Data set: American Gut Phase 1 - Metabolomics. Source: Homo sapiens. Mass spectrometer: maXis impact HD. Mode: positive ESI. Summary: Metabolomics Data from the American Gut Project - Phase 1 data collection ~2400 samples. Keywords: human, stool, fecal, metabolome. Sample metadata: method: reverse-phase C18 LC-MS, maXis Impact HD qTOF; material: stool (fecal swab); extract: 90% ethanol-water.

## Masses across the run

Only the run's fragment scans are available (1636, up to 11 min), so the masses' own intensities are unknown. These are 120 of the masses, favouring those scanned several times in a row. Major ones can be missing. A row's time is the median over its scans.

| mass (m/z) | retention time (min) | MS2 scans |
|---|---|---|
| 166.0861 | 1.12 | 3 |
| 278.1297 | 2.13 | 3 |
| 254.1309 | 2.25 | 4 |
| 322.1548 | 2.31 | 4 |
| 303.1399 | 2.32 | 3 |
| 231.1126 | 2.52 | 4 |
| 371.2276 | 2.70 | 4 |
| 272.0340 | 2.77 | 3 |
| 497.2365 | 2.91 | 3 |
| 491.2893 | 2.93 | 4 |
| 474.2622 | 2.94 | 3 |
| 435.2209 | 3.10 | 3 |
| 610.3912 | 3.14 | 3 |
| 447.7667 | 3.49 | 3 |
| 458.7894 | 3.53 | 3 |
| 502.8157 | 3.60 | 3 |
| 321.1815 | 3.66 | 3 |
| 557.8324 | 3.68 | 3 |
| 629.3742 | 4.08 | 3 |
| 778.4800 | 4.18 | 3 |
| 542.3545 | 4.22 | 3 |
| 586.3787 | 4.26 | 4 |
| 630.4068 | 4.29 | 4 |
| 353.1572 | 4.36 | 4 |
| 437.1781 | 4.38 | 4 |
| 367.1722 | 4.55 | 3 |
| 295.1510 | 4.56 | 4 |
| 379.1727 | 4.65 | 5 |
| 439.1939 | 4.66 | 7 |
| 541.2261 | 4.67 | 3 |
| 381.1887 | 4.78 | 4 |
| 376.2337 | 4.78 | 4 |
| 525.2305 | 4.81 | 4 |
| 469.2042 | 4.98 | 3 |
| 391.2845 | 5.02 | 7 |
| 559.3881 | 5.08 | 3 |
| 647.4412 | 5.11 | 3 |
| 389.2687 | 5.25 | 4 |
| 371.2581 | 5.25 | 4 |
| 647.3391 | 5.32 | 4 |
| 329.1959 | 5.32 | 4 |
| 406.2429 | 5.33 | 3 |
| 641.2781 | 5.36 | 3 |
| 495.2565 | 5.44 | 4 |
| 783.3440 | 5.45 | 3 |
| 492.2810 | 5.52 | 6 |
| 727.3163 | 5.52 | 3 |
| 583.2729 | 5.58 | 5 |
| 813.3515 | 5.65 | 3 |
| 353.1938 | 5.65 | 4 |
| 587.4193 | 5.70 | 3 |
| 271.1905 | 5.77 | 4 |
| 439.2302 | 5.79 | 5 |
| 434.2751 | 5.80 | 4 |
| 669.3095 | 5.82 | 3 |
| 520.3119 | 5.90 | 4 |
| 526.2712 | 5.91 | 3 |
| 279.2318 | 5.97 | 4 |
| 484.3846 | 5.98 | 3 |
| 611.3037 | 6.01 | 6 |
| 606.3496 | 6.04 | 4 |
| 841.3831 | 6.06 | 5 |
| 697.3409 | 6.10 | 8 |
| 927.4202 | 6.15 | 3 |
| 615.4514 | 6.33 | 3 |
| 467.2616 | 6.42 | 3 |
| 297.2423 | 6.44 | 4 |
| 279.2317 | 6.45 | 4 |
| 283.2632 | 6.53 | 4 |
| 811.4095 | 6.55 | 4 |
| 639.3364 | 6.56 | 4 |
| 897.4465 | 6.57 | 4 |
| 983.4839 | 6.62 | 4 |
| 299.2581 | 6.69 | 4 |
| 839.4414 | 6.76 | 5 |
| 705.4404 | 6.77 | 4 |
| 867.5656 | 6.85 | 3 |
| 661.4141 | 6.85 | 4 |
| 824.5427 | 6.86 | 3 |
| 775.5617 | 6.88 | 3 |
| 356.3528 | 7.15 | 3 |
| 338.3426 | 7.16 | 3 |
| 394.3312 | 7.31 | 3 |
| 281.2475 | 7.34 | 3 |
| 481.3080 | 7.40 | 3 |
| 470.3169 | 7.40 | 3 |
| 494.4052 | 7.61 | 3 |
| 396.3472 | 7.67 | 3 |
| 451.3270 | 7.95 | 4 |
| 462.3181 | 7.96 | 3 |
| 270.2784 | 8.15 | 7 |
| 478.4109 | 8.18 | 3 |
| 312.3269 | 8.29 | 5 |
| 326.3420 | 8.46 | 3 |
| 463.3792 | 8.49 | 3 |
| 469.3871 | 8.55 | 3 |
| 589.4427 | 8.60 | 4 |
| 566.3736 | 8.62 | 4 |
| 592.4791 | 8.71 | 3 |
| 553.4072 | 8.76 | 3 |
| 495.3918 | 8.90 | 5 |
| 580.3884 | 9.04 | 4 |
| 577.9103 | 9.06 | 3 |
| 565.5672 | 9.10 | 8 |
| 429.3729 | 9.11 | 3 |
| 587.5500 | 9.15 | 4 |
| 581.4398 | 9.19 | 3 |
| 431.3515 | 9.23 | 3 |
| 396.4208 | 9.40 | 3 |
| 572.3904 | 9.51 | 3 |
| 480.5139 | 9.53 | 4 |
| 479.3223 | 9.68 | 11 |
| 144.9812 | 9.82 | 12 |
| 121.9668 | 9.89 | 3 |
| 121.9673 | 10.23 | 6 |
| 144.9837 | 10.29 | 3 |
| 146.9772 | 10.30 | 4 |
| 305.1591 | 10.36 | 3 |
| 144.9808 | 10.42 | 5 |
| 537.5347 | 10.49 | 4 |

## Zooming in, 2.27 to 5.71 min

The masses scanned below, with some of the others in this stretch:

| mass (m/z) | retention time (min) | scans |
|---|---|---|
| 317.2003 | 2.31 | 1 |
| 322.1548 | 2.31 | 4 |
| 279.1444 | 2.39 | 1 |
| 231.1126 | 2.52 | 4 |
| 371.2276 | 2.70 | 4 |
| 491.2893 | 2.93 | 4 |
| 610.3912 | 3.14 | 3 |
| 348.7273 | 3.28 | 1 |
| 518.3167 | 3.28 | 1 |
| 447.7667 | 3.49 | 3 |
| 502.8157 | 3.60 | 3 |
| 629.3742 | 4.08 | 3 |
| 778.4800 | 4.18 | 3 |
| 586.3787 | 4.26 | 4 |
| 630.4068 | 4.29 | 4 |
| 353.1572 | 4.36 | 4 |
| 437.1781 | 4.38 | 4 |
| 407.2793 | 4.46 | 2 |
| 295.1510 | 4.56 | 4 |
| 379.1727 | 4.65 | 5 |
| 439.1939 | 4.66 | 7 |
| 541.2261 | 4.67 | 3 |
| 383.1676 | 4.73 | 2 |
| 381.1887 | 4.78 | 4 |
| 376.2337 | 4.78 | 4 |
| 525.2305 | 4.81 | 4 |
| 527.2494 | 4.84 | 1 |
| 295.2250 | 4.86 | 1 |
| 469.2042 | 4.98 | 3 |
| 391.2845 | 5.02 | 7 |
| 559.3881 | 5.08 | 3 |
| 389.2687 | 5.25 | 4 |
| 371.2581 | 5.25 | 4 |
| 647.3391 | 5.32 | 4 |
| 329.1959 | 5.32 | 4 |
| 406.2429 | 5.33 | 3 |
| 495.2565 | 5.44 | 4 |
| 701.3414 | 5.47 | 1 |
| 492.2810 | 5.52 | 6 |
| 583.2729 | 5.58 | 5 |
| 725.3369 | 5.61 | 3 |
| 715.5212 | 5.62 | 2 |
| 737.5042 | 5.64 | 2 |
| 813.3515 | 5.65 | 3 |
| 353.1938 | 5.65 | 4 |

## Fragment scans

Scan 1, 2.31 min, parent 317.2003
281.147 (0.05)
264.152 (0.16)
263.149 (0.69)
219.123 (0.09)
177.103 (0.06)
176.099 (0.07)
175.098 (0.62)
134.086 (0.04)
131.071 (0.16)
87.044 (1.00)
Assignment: By mass alone: 87.044 C4H7O2+.

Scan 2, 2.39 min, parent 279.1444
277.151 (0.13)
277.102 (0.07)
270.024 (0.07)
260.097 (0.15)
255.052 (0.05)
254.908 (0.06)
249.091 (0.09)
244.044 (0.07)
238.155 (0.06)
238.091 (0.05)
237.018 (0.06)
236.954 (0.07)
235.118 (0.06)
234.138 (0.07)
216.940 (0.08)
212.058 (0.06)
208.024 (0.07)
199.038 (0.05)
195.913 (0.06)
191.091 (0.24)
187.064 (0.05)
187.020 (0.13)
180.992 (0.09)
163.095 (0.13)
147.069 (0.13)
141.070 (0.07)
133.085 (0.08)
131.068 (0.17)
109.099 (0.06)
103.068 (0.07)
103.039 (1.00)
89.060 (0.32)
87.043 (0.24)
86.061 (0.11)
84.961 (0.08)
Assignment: Ion formula C12H23O7+; adduct and structure open. Estimated probability 0.96.
Peaks: m/z 235.118 C10H19O6+ loss of C2H4O; m/z 191.091 C8H15O5+ loss of C4H8O2; m/z 141.070 C11H9+; m/z 103.039 C4H7O3+; m/z 89.060 C4H9O2+; m/z 87.043 C4H7O2+

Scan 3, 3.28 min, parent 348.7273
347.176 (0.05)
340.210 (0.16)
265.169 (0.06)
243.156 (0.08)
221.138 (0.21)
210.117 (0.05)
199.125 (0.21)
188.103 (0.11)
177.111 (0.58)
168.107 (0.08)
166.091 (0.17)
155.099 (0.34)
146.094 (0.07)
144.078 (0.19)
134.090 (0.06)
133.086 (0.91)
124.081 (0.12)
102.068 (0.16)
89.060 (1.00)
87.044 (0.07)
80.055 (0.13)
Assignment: By mass alone: 89.060 C4H9O2+, 87.044 C4H7O2+. Often a marker: 89.060 (polyethylene glycol unit); isomers are possible.

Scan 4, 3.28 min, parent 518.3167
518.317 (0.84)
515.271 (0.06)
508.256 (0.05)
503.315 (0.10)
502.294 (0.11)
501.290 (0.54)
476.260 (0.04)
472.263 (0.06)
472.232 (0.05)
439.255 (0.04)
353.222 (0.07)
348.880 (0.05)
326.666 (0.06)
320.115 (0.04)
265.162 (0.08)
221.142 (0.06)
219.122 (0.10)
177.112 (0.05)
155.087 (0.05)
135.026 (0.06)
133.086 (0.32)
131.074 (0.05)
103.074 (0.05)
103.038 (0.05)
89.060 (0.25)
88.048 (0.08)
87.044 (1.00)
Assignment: Ion C22H48NO12+, likely [M+NH4]+ of C22H44O12; structure open. Estimated probability 0.92.
Peaks: m/z 518.317 C22H48NO12+ (precursor); m/z 501.290 C22H45O12+ loss of NH3; m/z 439.255 C20H39O10+; m/z 219.122 C10H19O5+; m/z 103.074 C5H11O2+; m/z 89.060 C4H9O2+; m/z 87.044 C4H7O2+
Structure candidates for C22H44O12 [M+NH4]+, most likely first: CC(=O)OCCOCCOCCOCCOCCOCCOCCOCCOCCOCCO (in silico) (0.11); COC(=O)CCOCCOCCOCCOCCOCCOCCOCCOCCOCCO (0.08); not listed (0.81)

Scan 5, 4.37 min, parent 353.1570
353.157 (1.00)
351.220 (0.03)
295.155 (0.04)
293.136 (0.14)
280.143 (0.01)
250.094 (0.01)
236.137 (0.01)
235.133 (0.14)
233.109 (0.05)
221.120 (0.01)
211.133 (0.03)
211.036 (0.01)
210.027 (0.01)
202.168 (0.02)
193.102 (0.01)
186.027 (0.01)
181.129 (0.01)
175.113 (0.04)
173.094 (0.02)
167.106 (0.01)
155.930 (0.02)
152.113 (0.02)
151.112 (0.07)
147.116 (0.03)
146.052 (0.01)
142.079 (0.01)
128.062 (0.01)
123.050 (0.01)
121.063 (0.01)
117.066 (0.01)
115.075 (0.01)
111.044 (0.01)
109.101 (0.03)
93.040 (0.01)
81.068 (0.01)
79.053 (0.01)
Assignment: Ion formula C16H26NaO7+; adduct and structure open. Estimated probability 0.94.
Peaks: m/z 353.157 C16H26NaO7+ (precursor); m/z 295.155 C16H23O5+; m/z 293.136 C14H22NaO5+ loss of C2H4O2; m/z 235.133 C14H19O3+; m/z 211.133 C12H19O3+; m/z 173.094 C10H14NaO+; m/z 167.106 C10H15O2+; m/z 151.112 C10H15O+; m/z 147.116 C11H15+; m/z 115.075 C6H11O2+; m/z 111.044 C6H7O2+; m/z 109.101 C8H13+

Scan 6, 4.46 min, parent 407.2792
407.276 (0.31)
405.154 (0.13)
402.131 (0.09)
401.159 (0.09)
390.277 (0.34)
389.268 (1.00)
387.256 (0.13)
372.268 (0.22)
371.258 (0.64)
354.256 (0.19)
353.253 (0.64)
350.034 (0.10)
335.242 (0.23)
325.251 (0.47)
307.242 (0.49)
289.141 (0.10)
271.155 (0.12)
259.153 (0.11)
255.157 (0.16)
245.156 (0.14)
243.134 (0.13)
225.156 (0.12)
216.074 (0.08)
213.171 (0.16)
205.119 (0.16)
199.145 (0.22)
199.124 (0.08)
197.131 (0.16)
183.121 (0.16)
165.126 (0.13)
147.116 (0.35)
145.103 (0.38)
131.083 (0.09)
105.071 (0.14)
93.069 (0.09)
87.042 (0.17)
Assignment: Ion formula C24H39O5+; adduct and structure open. Estimated probability 1.00. Class: Steroids and steroid derivatives.
Peaks: m/z 407.276 C24H39O5+ (precursor); m/z 390.277 C24H38O4+•; m/z 389.268 C24H37O4+ loss of H2O; m/z 371.258 C24H35O3+ loss of 2 H2O; m/z 325.251 C23H33O+; m/z 307.242 C23H31+; m/z 271.155 C14H23O5+; m/z 259.153 C13H23O5+; m/z 255.157 C14H23O4+; m/z 197.131 C15H17+; m/z 147.116 C11H15+; m/z 105.071 C8H9+; m/z 93.069 C7H9+
Structure candidates for C24H38O5 [M+H]+, most likely first: 3-alpha-7-beta-12-keto, CC(CCC(=O)O)C1CCC2C3C(O)CC4CC(O)CCC4(C)C3CC(=O)C12C (0.10); 3alpha,12beta-Dihydroxy-11-oxo-5beta-cholan-24-oic Acid, CC(CCC(=O)O)C1CCC2C3CCC4CC(O)CCC4(C)C3C(=O)C(O)C12C (0.08); 3alpha,9alpha-Dihydroxy-11-oxo-5beta-cholan-24-oic Acid, CC(CCC(=O)O)C1CCC2C3CCC4CC(O)CCC4(C)C3(O)C(=O)CC12C (0.04); CC1CCC(=O)OC2CC3C4C(O)CC5CC(O)CCC5(C)C4CC(O)C3(C)C12 (0.03); not listed (0.75)

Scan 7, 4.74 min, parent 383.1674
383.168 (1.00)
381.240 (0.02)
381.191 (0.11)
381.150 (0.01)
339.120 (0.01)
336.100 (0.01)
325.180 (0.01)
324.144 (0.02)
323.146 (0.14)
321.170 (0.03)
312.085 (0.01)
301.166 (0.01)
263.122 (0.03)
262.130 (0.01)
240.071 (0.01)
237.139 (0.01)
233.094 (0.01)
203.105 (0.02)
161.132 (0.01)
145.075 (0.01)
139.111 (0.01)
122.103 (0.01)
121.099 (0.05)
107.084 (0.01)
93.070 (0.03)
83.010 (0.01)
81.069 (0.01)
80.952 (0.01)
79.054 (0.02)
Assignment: Ion C17H28NaO8+, likely [M+Na]+ of C17H28O8; structure open. Estimated probability 0.96. Class: Carboxylic acids and derivatives.
Peaks: m/z 383.168 C17H28NaO8+ (precursor); m/z 323.146 C15H24NaO6+ loss of C2H4O2; m/z 301.166 C15H25O6+ loss of C2H3NaO2; m/z 203.105 C11H16NaO2+; m/z 161.132 C12H17+; m/z 139.111 C9H15O+; m/z 93.070 C7H9+; m/z 83.010 C2H4NaO2+; m/z 81.069 C6H9+; m/z 79.054 C6H7+

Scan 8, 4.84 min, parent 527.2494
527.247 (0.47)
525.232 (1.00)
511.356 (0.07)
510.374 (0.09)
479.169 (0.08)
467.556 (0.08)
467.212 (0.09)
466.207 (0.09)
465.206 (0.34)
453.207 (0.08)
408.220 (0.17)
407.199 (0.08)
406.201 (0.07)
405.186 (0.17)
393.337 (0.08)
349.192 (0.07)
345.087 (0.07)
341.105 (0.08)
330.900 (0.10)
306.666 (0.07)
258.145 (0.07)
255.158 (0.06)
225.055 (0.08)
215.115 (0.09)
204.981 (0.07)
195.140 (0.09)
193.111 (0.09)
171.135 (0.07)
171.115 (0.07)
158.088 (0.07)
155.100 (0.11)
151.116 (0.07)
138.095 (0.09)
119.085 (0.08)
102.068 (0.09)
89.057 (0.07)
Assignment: By mass alone: 119.085 C9H11+.

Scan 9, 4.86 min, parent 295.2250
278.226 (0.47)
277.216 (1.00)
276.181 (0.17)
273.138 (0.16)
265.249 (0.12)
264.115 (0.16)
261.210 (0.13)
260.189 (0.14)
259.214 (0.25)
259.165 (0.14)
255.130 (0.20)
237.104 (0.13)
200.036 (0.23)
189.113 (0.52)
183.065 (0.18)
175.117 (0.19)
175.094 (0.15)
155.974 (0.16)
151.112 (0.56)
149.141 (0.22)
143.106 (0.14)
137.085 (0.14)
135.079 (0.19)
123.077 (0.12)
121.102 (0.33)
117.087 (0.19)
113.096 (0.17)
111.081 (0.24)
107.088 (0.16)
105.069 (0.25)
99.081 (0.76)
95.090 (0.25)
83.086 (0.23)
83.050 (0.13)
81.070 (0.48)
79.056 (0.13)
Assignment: Ion formula C18H31O3+; adduct and structure open. A better scan would help confirm this.

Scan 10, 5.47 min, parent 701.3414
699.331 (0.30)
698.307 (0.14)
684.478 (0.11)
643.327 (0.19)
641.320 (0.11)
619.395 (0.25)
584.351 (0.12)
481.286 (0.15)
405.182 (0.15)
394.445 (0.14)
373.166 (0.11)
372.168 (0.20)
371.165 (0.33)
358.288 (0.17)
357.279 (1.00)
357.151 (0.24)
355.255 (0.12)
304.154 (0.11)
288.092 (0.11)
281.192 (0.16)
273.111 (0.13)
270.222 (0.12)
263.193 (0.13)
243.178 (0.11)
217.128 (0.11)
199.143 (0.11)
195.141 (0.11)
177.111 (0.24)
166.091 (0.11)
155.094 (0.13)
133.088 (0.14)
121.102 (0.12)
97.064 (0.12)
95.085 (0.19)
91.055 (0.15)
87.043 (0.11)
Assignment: Best ion formula, uncertain: C34H53O15+. This ion alone may not settle the call.

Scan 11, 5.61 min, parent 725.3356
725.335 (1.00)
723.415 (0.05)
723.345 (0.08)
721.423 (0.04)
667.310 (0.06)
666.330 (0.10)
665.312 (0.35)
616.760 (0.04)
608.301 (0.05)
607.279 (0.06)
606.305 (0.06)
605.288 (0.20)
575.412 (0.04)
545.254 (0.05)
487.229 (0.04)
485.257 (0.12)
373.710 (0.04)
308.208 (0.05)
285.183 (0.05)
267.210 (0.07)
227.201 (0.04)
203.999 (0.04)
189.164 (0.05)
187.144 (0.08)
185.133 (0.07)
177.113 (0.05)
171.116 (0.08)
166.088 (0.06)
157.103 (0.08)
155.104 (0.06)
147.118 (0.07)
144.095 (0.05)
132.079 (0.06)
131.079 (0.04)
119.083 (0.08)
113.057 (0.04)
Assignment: Best ion formula, uncertain: C34H54NaO15+. A better scan would help confirm this. Estimated probability 0.76.
Peaks: m/z 725.335 C34H54NaO15+ (precursor); m/z 665.312 C32H50NaO13+ loss of C2H4O2; m/z 606.305 C32H46O11+•; m/z 545.254 C24H42NaO12+; m/z 487.229 C25H36NaO8+; m/z 485.257 C21H41O12+; m/z 267.210 C20H27+; m/z 227.201 C14H27O2+; m/z 189.164 C14H21+; m/z 185.133 C14H17+; m/z 171.116 C13H15+; m/z 155.104 C7H16NaO2+; m/z 113.057 C4H10NaO2+

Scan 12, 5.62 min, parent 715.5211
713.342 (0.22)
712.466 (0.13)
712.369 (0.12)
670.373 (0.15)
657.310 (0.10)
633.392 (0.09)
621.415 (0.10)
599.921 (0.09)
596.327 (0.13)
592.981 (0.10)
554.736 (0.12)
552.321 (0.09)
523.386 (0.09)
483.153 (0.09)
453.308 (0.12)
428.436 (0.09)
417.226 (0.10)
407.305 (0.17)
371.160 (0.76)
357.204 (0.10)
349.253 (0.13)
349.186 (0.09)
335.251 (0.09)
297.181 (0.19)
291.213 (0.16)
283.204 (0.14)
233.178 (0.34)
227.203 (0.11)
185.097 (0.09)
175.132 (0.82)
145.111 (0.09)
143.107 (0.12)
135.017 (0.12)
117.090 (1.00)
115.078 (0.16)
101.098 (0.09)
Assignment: Ion formula C36H75O13+; adduct and structure open. A better scan would help confirm this.

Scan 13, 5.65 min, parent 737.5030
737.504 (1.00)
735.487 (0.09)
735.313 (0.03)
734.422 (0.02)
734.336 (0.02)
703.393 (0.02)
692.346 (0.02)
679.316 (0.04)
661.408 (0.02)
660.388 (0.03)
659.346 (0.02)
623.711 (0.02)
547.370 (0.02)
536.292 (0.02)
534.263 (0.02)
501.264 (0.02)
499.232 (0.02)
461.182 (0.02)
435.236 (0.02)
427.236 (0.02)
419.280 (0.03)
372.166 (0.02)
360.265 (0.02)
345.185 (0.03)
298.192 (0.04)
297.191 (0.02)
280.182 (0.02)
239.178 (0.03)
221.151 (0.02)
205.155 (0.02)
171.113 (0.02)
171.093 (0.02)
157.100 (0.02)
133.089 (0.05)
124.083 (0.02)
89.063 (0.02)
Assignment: Best ion formula, uncertain: C36H74NaO13+. This ion alone may not settle the call.

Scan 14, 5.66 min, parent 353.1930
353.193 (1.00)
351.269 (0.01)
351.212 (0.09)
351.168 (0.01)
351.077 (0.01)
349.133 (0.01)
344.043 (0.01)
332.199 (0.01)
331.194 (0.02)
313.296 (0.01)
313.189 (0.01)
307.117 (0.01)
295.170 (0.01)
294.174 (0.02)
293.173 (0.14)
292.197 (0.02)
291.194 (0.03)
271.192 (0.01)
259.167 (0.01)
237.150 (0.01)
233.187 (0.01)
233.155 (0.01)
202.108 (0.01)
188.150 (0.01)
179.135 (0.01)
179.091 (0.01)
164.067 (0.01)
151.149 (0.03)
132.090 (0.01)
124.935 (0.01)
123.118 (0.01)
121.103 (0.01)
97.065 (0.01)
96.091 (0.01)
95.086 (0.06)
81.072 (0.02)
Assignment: Best ion formula, uncertain: C17H30NaO6+. A better scan would help confirm this. Estimated probability 0.87.
Peaks: m/z 353.193 C17H30NaO6+ (precursor); m/z 259.167 C15H24NaO2+ loss of C2H6O4; m/z 233.187 C14H26NaO+; m/z 179.091 C7H15O5+; m/z 151.149 C11H19+; m/z 97.065 C6H9O+; m/z 95.086 C7H11+

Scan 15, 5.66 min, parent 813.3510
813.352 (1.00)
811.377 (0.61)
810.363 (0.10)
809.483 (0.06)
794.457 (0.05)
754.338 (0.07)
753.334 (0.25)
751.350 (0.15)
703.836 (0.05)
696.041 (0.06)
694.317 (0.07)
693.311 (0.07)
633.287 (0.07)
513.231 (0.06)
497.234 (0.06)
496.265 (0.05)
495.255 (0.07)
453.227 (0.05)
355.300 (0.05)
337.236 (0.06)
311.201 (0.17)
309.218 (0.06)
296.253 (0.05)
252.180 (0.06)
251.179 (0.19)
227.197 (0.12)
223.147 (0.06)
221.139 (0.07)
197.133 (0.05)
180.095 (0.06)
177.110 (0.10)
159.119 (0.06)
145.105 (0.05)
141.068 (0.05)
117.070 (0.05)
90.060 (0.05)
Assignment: Best ion formula, uncertain: C37H58NaO18+.

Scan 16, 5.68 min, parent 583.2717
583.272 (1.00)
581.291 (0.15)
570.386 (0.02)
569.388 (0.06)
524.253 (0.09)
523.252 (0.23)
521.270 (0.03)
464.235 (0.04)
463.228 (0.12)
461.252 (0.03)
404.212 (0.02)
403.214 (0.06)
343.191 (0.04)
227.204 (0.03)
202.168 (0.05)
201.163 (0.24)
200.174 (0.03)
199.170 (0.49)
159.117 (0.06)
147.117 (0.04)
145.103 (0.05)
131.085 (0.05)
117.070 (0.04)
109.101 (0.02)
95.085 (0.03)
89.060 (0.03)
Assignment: Best ion formula, uncertain: C27H44NaO12+. Estimated probability 0.58.
Peaks: m/z 583.272 C27H44NaO12+ (precursor); m/z 521.270 C26H42NaO9+ loss of CH2O3; m/z 463.228 C23H36NaO8+; m/z 403.214 C16H35O11+; m/z 201.163 C15H21+; m/z 199.170 C12H23O2+; m/z 159.117 C12H15+; m/z 147.117 C11H15+; m/z 131.085 C10H11+; m/z 117.070 C9H9+; m/z 109.101 C8H13+; m/z 95.085 C7H11+; m/z 89.060 C4H9O2+

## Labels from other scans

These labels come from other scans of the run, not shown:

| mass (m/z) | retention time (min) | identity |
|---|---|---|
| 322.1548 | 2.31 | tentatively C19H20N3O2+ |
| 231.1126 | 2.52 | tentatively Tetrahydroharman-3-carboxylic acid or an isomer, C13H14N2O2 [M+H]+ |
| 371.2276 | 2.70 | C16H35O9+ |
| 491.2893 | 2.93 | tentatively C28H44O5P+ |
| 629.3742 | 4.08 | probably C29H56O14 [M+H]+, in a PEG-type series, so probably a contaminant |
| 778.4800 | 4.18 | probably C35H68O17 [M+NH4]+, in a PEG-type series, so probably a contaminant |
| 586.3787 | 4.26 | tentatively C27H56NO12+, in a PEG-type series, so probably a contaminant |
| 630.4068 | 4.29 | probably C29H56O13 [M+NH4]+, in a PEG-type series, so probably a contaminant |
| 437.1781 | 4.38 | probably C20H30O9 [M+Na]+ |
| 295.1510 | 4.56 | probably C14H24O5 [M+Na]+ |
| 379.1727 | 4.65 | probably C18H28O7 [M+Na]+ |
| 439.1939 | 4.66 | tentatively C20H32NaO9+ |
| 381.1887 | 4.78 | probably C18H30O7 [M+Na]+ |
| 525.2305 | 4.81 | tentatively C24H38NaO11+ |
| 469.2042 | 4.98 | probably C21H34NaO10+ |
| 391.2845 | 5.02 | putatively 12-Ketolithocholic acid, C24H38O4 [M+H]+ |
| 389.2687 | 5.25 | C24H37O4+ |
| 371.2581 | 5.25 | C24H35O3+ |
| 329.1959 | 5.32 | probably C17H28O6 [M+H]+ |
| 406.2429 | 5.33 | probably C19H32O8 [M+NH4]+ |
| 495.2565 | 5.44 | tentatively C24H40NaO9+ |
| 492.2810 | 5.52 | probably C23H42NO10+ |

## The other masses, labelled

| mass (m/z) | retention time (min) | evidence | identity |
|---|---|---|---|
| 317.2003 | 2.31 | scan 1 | unknown |
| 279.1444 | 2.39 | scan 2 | C12H23O7+ |
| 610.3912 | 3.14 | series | likely an ethoxylated polymer, one of a series 44.026 Da apart in neutral mass |
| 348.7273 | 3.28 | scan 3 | unknown |
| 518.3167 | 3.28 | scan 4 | probably C22H44O12 [M+NH4]+ |
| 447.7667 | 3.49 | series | likely an ethoxylated polymer, one of a series 44.026 Da apart in neutral mass |
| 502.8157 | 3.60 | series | likely an ethoxylated polymer, one of a series 44.026 Da apart in neutral mass |
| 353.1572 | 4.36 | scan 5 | C16H26NaO7+ |
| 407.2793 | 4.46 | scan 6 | C24H39O5+ |
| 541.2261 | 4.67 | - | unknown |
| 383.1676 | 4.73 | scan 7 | probably C17H28O8 [M+Na]+ |
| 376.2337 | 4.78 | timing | probably [M+NH4]+ of the molecule that gives 381.1887 (C18H30O7) |
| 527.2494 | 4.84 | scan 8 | unknown |
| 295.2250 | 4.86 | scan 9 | probably C18H31O3+ |
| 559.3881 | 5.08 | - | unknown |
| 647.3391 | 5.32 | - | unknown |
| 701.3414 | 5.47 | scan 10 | tentatively C34H53O15+ |
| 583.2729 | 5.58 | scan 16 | tentatively C27H44NaO12+ |
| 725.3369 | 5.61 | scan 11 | tentatively C34H54NaO15+ |
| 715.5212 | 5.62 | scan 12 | probably C36H75O13+ |
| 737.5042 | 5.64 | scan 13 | tentatively C36H74NaO13+ |
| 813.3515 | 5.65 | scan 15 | tentatively C37H58NaO18+ |
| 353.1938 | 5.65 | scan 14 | tentatively C17H30NaO6+ |

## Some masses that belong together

- At 4.78 min, 2 masses probably come from one molecule, C18H30O7: 381.1887 [M+Na]+ and 376.2337 [M+NH4]+.